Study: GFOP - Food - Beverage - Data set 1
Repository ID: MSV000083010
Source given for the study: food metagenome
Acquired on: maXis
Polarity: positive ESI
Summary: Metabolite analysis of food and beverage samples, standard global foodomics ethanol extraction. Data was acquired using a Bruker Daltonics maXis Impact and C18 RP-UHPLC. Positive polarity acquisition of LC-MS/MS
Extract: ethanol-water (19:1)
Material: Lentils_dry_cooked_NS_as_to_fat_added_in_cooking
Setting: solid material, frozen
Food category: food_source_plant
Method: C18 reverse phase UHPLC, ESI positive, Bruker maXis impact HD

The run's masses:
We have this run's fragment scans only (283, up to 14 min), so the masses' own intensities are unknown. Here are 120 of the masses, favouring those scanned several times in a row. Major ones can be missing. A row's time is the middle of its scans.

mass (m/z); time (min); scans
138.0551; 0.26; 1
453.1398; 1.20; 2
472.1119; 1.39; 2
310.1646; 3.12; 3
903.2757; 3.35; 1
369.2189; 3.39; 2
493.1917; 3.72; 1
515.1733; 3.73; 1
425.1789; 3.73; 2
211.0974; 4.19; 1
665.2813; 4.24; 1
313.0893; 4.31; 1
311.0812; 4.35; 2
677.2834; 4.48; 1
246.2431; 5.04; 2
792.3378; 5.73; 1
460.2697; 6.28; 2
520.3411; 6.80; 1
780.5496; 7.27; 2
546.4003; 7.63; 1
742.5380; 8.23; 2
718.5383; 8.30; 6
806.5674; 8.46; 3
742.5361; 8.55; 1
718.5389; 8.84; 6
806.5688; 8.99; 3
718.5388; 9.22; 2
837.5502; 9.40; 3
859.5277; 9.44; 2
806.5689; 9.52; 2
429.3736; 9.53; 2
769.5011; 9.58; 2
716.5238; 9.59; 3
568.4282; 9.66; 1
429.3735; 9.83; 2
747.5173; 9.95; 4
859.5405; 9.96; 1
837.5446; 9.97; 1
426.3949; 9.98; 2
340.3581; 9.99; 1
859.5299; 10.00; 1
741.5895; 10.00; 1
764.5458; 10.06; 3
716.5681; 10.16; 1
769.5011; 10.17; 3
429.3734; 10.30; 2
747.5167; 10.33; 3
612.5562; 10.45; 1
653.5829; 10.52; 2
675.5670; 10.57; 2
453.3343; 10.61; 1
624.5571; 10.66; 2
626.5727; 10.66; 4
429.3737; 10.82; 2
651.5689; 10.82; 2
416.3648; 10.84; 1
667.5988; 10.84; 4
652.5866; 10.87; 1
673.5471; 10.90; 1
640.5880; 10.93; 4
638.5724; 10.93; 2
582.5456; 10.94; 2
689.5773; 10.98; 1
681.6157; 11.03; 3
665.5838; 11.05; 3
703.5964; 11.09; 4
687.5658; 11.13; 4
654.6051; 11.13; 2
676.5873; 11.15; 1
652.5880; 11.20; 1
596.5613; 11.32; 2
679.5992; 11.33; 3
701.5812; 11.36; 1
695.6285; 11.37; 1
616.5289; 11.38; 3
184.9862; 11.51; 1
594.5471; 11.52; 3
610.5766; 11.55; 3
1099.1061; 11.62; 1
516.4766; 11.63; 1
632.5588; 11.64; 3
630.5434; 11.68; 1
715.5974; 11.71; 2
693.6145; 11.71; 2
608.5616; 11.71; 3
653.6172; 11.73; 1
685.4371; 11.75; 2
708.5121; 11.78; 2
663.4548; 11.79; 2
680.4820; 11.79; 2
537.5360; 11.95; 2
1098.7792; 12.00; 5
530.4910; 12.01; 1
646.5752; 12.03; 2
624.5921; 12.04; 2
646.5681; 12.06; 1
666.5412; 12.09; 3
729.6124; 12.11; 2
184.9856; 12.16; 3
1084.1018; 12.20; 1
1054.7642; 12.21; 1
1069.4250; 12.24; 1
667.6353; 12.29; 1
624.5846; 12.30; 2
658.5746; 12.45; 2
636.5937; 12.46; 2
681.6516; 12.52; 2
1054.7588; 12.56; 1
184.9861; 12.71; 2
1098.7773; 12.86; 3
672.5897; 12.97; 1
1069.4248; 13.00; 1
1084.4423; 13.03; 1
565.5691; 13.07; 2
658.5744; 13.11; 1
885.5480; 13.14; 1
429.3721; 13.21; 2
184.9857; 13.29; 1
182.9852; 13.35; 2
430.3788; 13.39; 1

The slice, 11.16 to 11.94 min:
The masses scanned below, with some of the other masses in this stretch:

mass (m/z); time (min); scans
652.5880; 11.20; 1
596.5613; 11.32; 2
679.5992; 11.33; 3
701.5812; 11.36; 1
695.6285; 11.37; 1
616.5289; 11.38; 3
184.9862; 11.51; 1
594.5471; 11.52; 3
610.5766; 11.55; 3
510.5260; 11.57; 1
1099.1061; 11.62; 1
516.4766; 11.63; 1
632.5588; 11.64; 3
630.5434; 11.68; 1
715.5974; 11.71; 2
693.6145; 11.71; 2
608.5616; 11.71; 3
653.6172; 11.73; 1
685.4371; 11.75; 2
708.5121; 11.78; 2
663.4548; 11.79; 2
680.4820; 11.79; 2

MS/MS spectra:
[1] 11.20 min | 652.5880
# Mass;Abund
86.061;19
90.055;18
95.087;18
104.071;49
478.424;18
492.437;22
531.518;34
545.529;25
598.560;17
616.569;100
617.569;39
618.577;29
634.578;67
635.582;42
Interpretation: Likely formula C40H77NO5 ([M+H]+, ion C40H78NO5+). (p = 0.82).
Peak assignments: 634.578 = C40H76NO4+ (H2O lost); 616.569 = C40H74NO3+ (2 H2O lost); 598.560 = C40H72NO2+ (3 H2O lost); 545.529 = C37H69O2+; 531.518 = C36H67O2+; 478.424 = C30H56NO3+; 104.071 = C4H10NO2+; 95.087 = C7H11+; 90.055 = C3H8NO2+; 86.061 = C4H8NO+

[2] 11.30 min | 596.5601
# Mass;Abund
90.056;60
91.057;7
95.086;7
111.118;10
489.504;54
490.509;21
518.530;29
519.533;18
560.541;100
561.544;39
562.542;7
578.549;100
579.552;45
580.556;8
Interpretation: Likely formula C37H73NO4 ([M+H]+, ion C37H74NO4+). (p = 0.99).
Peak assignments: 578.549 = C37H72NO3+ (H2O lost); 560.541 = C37H70NO2+ (2 H2O lost); 518.530 = C35H68NO+ (C2H6O3 lost); 489.504 = C34H65O+; 111.118 = C8H15+; 95.086 = C7H11+; 90.056 = C3H8NO2+

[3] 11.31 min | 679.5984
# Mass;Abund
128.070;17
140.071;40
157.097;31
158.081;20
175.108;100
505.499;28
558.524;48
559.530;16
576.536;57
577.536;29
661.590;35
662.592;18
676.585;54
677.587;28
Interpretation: Neutral losses: H2O to 661.590. No formula scored well. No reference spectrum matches.

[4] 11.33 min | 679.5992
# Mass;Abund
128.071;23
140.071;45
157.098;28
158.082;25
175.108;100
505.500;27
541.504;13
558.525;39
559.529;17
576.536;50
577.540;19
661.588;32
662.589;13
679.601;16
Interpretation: Neutral losses: H2O to 661.588. Tentative formulas, best first: C41H79N2O5+ 0.49. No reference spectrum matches.

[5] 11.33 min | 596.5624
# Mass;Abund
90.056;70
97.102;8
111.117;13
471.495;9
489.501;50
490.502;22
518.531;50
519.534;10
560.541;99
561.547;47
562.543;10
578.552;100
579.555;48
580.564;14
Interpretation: Likely formula C37H73NO4 ([M+H]+, ion C37H74NO4+). (p = 0.98).
Peak assignments: 578.552 = C37H72NO3+ (H2O lost); 560.541 = C37H70NO2+ (2 H2O lost); 518.531 = C35H68NO+ (C2H6O3 lost); 489.501 = C34H65O+; 471.495 = C34H63+; 111.117 = C8H15+; 97.102 = C7H13+; 90.056 = C3H8NO2+

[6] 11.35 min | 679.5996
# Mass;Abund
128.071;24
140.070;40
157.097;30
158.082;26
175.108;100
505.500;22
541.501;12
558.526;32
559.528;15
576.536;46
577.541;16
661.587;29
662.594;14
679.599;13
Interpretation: Neutral losses: H2O to 661.587. Tentative formulas, best first: C41H79N2O5+ 0.43. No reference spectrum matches.

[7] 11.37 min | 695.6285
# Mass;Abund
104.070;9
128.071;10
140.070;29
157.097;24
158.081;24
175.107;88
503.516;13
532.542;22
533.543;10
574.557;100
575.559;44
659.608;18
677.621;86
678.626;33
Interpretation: Likely formula C42H82N2O5 ([M+H]+, ion C42H83N2O5+). (p = 0.82).
Peak assignments: 677.621 = C42H81N2O4+ (H2O lost); 659.608 = C42H79N2O3+ (2 H2O lost); 574.557 = C38H72NO2+; 532.542 = C36H70NO+; 503.516 = C35H67O+; 175.107 = C7H15N2O3+; 158.081 = C7H12NO3+; 157.097 = C7H13N2O2+; 140.070 = C7H10NO2+; 128.071 = C6H10NO2+; 104.070 = C4H10NO2+

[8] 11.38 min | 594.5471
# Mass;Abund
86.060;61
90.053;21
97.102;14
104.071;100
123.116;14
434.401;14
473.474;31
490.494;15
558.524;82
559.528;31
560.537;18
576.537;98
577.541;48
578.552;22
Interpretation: Likely formula C37H71NO4 ([M+H]+, ion C37H72NO4+). (p = 0.70).
Peak assignments: 576.537 = C37H70NO3+ (H2O lost); 558.524 = C37H68NO2+ (2 H2O lost); 473.474 = C33H61O+; 434.401 = C28H52NO2+; 123.116 = C9H15+; 104.071 = C4H10NO2+; 97.102 = C7H13+; 86.060 = C4H8NO+

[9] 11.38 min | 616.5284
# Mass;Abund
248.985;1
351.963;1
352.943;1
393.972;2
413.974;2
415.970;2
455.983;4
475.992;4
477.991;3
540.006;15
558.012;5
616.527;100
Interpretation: Composition C37H71NNaO4+; not identified further. Another ion of the same compound would help confirm this.

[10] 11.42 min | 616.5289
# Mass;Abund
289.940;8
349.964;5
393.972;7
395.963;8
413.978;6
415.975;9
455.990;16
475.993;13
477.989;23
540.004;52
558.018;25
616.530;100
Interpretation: Composition C37H71NNaO4+; not identified further. Another ion of the same compound would help confirm this. Much of the strong signal is not assigned to this ion.

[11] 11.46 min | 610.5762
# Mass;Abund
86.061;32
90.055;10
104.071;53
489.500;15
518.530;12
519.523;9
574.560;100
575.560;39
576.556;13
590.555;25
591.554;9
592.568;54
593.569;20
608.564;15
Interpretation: Tentatively the lipid Cer 38:1;O3 (C38H75NO4, [M+H]+). (p = 0.58).
Peak assignments: 592.568 = C38H74NO3+ (H2O lost); 574.560 = C38H72NO2+ (2 H2O lost); 518.530 = C35H68NO+ (C3H8O3 lost); 489.500 = C34H65O+; 104.071 = C4H10NO2+; 90.055 = C3H8NO2+; 86.061 = C4H8NO+

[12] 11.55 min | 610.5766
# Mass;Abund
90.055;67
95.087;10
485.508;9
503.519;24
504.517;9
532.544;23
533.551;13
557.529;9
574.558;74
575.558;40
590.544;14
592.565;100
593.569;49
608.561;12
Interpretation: Likely formula C38H75NO4 ([M+H]+, ion C38H76NO4+). (p = 0.93).
Peak assignments: 592.565 = C38H74NO3+ (H2O lost); 574.558 = C38H72NO2+ (2 H2O lost); 557.529 = C38H69O2+ (2 H2O + NH3 lost); 532.544 = C36H70NO+ (C2H6O3 lost); 504.517 = C34H66NO+; 503.519 = C35H67O+; 485.508 = C35H65+; 90.055 = C3H8NO2+

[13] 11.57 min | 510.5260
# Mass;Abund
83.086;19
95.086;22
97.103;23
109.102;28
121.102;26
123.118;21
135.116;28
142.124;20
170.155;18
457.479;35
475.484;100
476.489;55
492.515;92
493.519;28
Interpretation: Tentative composition C33H68NO2+. (p = 0.74).
Peak assignments: 492.515 = C33H66NO+ (H2O lost); 475.484 = C33H63O+ (H2O + NH3 lost); 457.479 = C33H61+ (2 H2O + NH3 lost); 170.155 = C10H20NO+; 135.116 = C10H15+; 123.118 = C9H15+; 121.102 = C9H13+; 109.102 = C8H13+; 97.103 = C7H13+; 95.086 = C7H11+; 83.086 = C6H11+

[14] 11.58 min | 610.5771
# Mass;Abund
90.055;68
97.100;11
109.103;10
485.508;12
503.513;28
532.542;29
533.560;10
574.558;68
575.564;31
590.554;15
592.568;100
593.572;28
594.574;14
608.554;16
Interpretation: Likely formula C38H75NO4 ([M+H]+, ion C38H76NO4+). (p = 0.93).
Peak assignments: 592.568 = C38H74NO3+ (H2O lost); 574.558 = C38H72NO2+ (2 H2O lost); 532.542 = C36H70NO+ (C2H6O3 lost); 485.508 = C35H65+; 97.100 = C7H13+; 90.055 = C3H8NO2+

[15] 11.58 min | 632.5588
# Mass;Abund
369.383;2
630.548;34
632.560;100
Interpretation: Composition C38H75NNaO4+; not identified further. Another ion of the same compound would help confirm this.

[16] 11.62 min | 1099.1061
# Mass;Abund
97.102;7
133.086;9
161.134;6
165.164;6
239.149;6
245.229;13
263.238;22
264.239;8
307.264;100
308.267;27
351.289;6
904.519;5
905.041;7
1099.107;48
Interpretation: Low-mass fragments fit 165.164 C12H21+, 97.102 C7H13+. No formula scored well. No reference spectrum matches.

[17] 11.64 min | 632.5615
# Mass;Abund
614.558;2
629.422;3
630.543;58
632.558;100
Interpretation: Tentative composition C40H74NO4+.

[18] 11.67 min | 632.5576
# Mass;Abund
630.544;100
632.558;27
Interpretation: Tentative composition C40H74NO4+. This scan alone may not settle the call.

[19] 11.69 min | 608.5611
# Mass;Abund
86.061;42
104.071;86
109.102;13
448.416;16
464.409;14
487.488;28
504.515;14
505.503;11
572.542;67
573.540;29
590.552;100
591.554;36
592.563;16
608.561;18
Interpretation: Composition C38H74NO4+; not identified further. (p = 0.99).
Peak assignments: 608.561 = C38H74NO4+ precursor; 590.552 = C38H72NO3+ (H2O lost); 572.542 = C38H70NO2+ (2 H2O lost); 504.515 = C34H66NO+; 487.488 = C34H63O+; 464.409 = C29H54NO3+; 448.416 = C29H54NO2+; 109.102 = C8H13+; 104.071 = C4H10NO2+; 86.061 = C4H8NO+

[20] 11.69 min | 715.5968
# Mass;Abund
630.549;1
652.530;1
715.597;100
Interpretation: Likely formula C42H80N2O5 ([M+Na]+, ion C42H80N2NaO5+). Another ion of the same compound would help confirm this. (p = 0.73)

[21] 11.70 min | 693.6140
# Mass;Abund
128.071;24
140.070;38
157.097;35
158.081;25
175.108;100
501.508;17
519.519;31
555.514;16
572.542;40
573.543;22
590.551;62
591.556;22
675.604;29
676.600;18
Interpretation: Elutes with scan 20, and together they fit one molecule, C42H80N2O5, as [M+Na]+ there and [M+H]+ here. The ion is then C42H81N2O5+.
Peak assignments: 675.604 = C42H79N2O4+ (H2O lost); 590.551 = C38H72NO3+; 573.543 = C35H73O5+; 572.542 = C38H70NO2+; 555.514 = C33H67N2O4+; 175.108 = C7H15N2O3+; 158.081 = C7H12NO3+; 157.097 = C7H13N2O2+; 140.070 = C7H10NO2+; 128.071 = C6H10NO2+

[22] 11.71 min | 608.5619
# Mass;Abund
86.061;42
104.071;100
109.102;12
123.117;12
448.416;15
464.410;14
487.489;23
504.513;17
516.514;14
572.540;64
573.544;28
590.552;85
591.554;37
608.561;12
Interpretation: Composition C38H74NO4+; not identified further. (p = 0.99).
Peak assignments: 608.561 = C38H74NO4+ precursor; 590.552 = C38H72NO3+ (H2O lost); 572.540 = C38H70NO2+ (2 H2O lost); 516.514 = C35H66NO+ (C3H8O3 lost); 504.513 = C34H66NO+; 487.489 = C34H63O+; 464.410 = C29H54NO3+; 448.416 = C29H54NO2+; 123.117 = C9H15+; 109.102 = C8H13+; 104.071 = C4H10NO2+; 86.061 = C4H8NO+

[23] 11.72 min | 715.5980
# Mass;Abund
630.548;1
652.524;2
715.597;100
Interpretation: Likely formula C42H80N2O5 ([M+Na]+, ion C42H80N2NaO5+). Another ion of the same compound would help confirm this. (p = 0.73)

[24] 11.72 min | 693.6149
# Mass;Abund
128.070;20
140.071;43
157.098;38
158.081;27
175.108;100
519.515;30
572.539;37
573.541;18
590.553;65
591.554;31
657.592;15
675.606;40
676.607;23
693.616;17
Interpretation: Comes out with scan 20, and the two masses fit one molecule, C42H80N2O5, as [M+Na]+ there and [M+H]+ here. So this ion is probably C42H81N2O5+.
Peak assignments: 693.616 = C42H81N2O5+ precursor; 675.606 = C42H79N2O4+ (H2O lost); 657.592 = C42H77N2O3+ (2 H2O lost); 590.553 = C38H72NO3+; 572.539 = C38H70NO2+; 519.515 = C35H67O2+; 175.108 = C7H15N2O3+; 158.081 = C7H12NO3+; 157.098 = C7H13N2O2+; 140.071 = C7H10NO2+; 128.070 = C6H10NO2+

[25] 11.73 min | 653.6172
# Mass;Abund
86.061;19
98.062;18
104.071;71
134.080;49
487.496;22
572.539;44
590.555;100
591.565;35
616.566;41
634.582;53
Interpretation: Low-mass fragments fit 134.080 C5H12NO3+, 104.071 C4H10NO2+, 86.061 C4H8NO+. Tentative formulas, best first: C40H81N2O4+ 0.19. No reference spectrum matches.

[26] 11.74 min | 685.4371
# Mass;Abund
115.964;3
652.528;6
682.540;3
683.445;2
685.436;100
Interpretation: Composition C42H63NaO4P+; not identified further. Another ion of the same compound would help confirm this.

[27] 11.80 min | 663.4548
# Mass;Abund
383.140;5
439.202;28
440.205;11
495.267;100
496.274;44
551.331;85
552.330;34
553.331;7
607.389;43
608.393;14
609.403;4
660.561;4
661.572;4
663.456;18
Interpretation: Tris(2,4-di-tert-butylphenyl)phosphate, C42H63O4P, [M+H]+, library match (level 2). SMILES c1(C(C)(C)C)cc(C(C)(C)C)ccc1OP(=O)(Oc1ccc(C(C)(C)C)cc1C(C)(C)C)Oc1ccc(C(C)(C)C)cc1C(C)(C)C No standard was run, so an isomer is possible. Class: Organic acids and derivatives > Organic phosphoric acids and derivatives.
Peak assignments: 663.456 = C42H64O4P+ precursor; 609.403 = C38H58O4P+ (C4H6 lost); 607.389 = C38H56O4P+ (C4H8 lost); 551.331 = C34H48O4P+; 495.267 = C30H40O4P+; 439.202 = C26H32O4P+; 383.140 = C22H24O4P+

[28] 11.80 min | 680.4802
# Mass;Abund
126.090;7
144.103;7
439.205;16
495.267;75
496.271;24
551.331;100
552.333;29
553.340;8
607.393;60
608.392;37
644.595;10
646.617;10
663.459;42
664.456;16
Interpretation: Comes out with scan 27, and the two masses fit one molecule, C42H63O4P, as [M+H]+ there and [M+NH4]+ here. So this ion is probably C42H67NO4P+.
Peak assignments: 663.459 = C42H64O4P+ (NH3 lost); 608.392 = C37H55NO4P+ (C5H12 lost); 607.393 = C38H56O4P+ (C4H11N lost); 553.340 = C34H50O4P+; 551.331 = C34H48O4P+; 495.267 = C30H40O4P+; 439.205 = C26H32O4P+

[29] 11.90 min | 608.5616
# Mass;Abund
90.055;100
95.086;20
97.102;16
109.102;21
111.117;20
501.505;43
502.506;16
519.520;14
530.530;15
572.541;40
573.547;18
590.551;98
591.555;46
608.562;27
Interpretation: Tentatively the lipid FA 35:1;O amide of beta-alanine (C38H73NO4, [M+H]+). (p = 0.51).
Peak assignments: 608.562 = C38H74NO4+ precursor; 590.551 = C38H72NO3+ (H2O lost); 572.541 = C38H70NO2+ (2 H2O lost); 530.530 = C36H68NO+ (C2H6O3 lost); 501.505 = C35H65O+; 111.117 = C8H15+; 109.102 = C8H13+; 97.102 = C7H13+; 95.086 = C7H11+; 90.055 = C3H8NO2+

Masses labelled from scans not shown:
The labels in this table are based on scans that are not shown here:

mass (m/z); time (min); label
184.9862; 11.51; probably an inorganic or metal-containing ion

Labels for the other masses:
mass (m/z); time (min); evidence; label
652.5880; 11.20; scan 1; probably C40H77NO5 [M+H]+
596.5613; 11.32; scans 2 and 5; probably C37H73NO4 [M+H]+
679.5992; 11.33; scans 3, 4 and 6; no label
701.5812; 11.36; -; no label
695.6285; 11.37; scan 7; probably C42H82N2O5 [M+H]+
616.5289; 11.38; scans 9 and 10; probably C37H71NNaO4+
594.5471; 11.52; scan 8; probably C37H71NO4 [M+H]+
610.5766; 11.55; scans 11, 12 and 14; tentatively Cer 38:1;O3, C38H75NO4 [M+H]+
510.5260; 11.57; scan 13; tentatively C33H68NO2+
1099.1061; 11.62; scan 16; no label
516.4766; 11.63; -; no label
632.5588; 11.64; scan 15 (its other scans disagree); probably C38H75NNaO4+
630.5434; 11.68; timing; probably [M+Na]+ of the molecule that gives 608.5616 (tentatively FA 35:1;O amide of beta-alanine)
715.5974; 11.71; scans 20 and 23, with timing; probably [M+Na]+ of the molecule that gives 693.6145 (C42H80N2O5)
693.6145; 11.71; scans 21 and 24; probably C42H80N2O5 [M+H]+
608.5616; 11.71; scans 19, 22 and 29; tentatively FA 35:1;O amide of beta-alanine, C38H73NO4 [M+H]+
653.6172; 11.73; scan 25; no label
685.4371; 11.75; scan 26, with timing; probably [M+Na]+ of the molecule that gives 663.4548 (putatively Tris(2,4-di-tert-butylphenyl)phosphate), usually a lab contaminant
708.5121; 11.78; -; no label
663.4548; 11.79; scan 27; putatively Tris(2,4-di-tert-butylphenyl)phosphate, C42H63O4P [M+H]+, usually a lab contaminant
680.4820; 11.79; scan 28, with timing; probably [M+NH4]+ of the molecule that gives 663.4548 (putatively Tris(2,4-di-tert-butylphenyl)phosphate), usually a lab contaminant

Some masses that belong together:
- At 11.71 min, 2 masses probably come from one molecule, C42H80N2O5: 693.6145 [M+H]+ and 715.5974 [M+Na]+.
- At 11.71 min, 2 masses probably come from one molecule, tentatively FA 35:1;O amide of beta-alanine (C38H73NO4): 608.5616 [M+H]+ and 630.5434 [M+Na]+.
- At 11.79 min, 3 masses probably come from one molecule, putatively Tris(2,4-di-tert-butylphenyl)phosphate (C42H63O4P), usually a lab contaminant: 663.4548 [M+H]+, 685.4371 [M+Na]+ and 680.4820 [M+NH4]+.